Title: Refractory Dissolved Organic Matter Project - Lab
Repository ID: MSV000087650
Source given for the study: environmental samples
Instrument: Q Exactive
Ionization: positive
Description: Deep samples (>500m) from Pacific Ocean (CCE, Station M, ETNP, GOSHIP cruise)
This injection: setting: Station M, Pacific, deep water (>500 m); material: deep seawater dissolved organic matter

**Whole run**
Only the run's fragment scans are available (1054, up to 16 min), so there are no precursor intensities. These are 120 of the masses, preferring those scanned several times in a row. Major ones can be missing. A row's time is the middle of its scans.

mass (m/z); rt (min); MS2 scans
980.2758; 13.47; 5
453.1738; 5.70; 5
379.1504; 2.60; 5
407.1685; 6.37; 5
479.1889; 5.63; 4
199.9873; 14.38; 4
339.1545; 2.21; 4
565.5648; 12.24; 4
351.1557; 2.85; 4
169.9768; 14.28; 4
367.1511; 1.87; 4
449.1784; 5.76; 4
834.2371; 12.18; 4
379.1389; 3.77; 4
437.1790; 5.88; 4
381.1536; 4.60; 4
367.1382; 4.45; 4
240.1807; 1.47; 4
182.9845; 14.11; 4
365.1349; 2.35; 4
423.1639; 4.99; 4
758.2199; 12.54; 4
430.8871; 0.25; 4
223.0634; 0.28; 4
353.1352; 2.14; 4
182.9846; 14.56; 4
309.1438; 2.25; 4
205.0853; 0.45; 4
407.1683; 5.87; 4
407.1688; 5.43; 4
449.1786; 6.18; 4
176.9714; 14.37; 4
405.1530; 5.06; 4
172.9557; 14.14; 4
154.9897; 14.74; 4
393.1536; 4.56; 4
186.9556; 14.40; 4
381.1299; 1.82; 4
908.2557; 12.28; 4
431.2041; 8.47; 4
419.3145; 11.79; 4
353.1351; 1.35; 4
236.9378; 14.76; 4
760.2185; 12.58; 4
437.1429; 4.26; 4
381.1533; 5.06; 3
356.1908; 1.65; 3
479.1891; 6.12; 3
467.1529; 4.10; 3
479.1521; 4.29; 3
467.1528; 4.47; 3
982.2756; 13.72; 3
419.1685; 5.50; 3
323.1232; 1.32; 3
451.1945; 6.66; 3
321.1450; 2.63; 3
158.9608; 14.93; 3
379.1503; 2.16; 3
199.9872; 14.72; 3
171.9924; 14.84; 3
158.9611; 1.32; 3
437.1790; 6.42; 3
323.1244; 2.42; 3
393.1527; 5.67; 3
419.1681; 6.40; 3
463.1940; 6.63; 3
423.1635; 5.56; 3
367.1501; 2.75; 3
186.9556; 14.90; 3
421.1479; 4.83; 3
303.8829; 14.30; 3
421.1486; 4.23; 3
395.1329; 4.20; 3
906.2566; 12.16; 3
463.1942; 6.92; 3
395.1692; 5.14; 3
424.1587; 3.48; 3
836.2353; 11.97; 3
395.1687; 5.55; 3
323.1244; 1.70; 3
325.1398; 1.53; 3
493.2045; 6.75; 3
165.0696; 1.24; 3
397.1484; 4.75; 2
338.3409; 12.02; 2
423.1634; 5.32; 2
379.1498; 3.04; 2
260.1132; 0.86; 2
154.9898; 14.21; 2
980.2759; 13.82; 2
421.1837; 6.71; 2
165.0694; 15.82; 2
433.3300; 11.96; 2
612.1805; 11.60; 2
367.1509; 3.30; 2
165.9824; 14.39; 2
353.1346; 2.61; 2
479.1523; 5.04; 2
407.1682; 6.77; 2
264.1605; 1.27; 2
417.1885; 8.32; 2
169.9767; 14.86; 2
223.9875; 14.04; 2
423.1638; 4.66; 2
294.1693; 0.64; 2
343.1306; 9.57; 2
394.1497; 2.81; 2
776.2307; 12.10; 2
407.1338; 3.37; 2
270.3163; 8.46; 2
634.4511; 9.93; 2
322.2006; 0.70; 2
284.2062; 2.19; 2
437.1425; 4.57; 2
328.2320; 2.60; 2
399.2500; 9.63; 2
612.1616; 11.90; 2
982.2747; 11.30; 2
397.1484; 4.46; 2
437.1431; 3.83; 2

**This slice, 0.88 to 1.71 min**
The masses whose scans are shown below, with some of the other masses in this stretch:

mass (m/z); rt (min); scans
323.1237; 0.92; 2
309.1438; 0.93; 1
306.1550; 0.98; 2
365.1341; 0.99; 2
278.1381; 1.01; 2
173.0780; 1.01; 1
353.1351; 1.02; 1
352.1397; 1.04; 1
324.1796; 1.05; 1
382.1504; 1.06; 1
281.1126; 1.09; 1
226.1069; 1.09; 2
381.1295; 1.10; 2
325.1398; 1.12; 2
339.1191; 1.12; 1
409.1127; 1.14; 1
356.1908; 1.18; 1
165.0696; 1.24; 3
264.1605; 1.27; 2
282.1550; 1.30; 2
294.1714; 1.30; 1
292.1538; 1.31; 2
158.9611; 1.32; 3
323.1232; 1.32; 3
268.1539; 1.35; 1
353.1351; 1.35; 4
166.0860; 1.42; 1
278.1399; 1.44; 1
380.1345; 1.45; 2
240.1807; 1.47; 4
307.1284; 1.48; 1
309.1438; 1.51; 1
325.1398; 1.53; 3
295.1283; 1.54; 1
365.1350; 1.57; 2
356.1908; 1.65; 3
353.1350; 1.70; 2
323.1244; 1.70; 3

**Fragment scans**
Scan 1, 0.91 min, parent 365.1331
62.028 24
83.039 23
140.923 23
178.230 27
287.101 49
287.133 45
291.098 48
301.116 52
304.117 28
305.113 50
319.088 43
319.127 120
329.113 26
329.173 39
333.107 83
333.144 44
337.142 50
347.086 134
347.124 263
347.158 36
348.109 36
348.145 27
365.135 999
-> Likely metal adduct ion.

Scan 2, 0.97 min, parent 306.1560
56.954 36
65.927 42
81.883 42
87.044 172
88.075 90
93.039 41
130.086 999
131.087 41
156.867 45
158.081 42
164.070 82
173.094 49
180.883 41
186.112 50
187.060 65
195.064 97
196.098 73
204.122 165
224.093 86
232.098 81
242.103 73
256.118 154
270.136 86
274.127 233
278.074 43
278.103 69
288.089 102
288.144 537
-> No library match. No confident formula. Low-mass fragments fit 130.086 C6H12NO2+, 88.075 C4H10NO+, 87.044 C4H7O2+.

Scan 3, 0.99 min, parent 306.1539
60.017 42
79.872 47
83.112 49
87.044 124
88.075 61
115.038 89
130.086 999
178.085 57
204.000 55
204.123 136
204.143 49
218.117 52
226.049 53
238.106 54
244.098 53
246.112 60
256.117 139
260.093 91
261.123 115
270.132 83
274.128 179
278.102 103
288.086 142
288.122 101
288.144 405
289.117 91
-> Ion formula probably C13H24NO7+. This ion alone may not settle the call.

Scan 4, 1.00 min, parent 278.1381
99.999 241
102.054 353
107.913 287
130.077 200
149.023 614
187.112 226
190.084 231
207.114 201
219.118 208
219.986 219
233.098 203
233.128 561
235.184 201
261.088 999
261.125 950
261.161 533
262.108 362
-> Ion formula probably C15H20NO4+. This scan alone may not settle the call. Some main peaks are unassigned, so the spectrum may be mixed.

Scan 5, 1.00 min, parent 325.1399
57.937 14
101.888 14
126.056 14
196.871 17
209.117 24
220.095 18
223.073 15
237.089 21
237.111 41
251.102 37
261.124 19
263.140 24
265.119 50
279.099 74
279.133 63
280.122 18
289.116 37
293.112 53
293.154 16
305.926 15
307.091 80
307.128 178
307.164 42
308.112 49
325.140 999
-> Peaks explained: 308.112 C15H18NO6+, 307.128 C15H19N2O5+, 293.112 C14H17N2O5+, 279.133 C14H19N2O4+. C15H21N2O6+; most likely C15H20N2O6 as [M+H]+. No structure assigned.

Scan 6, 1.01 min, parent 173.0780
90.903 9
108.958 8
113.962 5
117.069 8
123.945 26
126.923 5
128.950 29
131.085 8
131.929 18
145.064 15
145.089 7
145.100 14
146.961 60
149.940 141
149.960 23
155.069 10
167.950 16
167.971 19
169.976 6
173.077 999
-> Likely inorganic or metal-containing ion.

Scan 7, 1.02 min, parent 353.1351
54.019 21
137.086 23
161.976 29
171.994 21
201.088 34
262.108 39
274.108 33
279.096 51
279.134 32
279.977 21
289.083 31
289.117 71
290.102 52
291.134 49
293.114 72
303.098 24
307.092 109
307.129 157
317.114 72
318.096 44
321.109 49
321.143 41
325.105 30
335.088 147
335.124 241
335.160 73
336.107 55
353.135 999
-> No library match. No confident formula. Precursor loses H2O to 335.124, CH2O2 to 307.129, C2H6O to 307.092, C2H4O2 to 293.114.

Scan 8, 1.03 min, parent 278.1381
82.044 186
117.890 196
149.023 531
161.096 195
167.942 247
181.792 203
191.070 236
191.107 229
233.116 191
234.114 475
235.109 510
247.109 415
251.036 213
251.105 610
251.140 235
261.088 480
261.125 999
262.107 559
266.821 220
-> Ion formula probably C15H20NO4+. This scan alone may not settle the call. Some main peaks are unassigned, so the spectrum may be mixed.

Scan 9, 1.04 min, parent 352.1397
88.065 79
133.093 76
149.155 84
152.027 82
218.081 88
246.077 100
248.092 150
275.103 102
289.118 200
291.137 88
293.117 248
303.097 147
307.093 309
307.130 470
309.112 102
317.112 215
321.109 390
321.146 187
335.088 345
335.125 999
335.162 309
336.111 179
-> Likely metal adduct ion.

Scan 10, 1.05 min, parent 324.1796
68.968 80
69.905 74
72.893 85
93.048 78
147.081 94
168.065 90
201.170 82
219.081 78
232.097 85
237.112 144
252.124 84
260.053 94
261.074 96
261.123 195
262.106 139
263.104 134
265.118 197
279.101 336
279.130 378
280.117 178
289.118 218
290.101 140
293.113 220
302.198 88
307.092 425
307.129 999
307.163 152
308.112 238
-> Ion formula probably C17H26NO5+. This ion alone may not settle the call. Some main peaks are unassigned, so the spectrum may be mixed.

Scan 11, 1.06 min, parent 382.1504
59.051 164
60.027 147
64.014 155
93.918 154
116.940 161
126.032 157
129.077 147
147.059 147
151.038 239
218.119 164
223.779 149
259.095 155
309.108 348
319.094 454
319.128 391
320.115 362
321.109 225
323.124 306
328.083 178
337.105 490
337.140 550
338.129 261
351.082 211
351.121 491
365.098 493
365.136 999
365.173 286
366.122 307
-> Likely metal adduct ion. This scan alone may not settle the call.

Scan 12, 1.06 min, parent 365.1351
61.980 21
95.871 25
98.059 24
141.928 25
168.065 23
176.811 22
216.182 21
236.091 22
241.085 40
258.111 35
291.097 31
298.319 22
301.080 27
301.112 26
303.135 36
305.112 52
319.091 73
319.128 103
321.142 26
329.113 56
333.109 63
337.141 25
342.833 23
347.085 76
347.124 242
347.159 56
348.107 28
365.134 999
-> Likely metal adduct ion.

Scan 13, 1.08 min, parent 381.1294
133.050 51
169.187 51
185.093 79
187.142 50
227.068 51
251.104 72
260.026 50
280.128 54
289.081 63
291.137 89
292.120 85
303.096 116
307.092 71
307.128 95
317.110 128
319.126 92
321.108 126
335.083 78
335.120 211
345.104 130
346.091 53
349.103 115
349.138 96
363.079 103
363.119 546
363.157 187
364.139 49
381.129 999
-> Peaks explained: 363.119 C20H20NaO5+, 349.103 C19H18NaO5+, 321.108 C18H18NaO4+, 307.092 C17H16NaO4+, 251.104 C15H16NaO2+, 185.093 C11H14NaO+. Ion formula probably C20H22NaO6+.

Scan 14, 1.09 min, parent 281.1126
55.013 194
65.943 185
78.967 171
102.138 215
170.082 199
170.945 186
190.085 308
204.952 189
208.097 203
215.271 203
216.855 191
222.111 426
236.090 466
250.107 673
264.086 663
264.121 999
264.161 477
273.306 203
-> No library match. No confident formula. Precursor loses NH3 to 264.086, CH3NO to 236.090.

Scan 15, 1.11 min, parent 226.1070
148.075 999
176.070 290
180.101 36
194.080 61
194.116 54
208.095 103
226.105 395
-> C11H16NO4+; most likely C11H15NO4 as [M+H]+. No structure assigned.

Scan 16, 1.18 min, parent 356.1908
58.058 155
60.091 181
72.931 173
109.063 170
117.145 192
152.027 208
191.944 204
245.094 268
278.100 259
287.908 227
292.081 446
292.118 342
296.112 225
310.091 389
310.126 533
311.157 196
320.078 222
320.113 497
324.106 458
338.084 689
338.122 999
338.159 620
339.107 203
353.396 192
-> Ion formula probably C14H30NO9+. This ion alone may not settle the call.

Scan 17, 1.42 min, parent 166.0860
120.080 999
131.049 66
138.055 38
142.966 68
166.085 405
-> Phenylalanine, NC(Cc1ccccc1)C(=O)O; C9H11NO2, [M+H]+. No standard was run. Class: Carboxylic acids and derivatives.
Chance of each structure for C9H11NO2 [M+H]+:
0.92 Phenylalanine, NC(Cc1ccccc1)C(=O)O
0.08 not listed

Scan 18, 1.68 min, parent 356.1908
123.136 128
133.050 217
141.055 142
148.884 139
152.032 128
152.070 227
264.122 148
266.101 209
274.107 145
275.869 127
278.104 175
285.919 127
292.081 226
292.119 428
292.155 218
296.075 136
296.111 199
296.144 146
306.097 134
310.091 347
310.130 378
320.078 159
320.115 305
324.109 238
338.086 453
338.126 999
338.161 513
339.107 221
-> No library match. No confident formula. Low-mass fragments fit 152.070 C8H10NO2+, 133.050 C6H5N4+.

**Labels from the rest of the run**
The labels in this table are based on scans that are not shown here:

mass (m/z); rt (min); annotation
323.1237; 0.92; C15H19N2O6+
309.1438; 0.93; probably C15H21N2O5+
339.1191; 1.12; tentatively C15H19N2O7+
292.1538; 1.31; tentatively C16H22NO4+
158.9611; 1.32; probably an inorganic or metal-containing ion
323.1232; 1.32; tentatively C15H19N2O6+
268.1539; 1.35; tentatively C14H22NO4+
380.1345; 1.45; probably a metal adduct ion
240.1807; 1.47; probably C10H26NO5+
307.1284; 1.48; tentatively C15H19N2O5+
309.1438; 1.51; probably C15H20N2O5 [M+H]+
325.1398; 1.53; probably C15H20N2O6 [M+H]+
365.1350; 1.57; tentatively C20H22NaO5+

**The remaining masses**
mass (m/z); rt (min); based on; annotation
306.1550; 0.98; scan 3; tentatively C13H24NO7+
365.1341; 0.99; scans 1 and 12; probably a metal adduct ion
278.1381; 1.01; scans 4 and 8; tentatively C15H20NO4+ (the spectrum may be mixed)
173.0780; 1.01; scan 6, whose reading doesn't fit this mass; no label
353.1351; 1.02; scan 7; no label
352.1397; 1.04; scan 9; probably a metal adduct ion
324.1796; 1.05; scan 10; tentatively C17H26NO5+ (the spectrum may be mixed)
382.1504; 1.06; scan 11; probably a metal adduct ion
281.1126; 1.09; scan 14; no label
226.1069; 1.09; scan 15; probably C11H15NO4 [M+H]+
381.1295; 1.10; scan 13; tentatively C20H22NaO6+
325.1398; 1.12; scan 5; probably C15H20N2O6 [M+H]+
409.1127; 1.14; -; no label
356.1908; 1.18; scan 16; tentatively C14H30NO9+
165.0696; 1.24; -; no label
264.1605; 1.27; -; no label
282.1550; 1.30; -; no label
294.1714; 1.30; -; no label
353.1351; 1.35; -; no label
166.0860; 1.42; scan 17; Phenylalanine, C9H11NO2 [M+H]+
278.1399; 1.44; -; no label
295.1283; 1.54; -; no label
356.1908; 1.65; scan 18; no label
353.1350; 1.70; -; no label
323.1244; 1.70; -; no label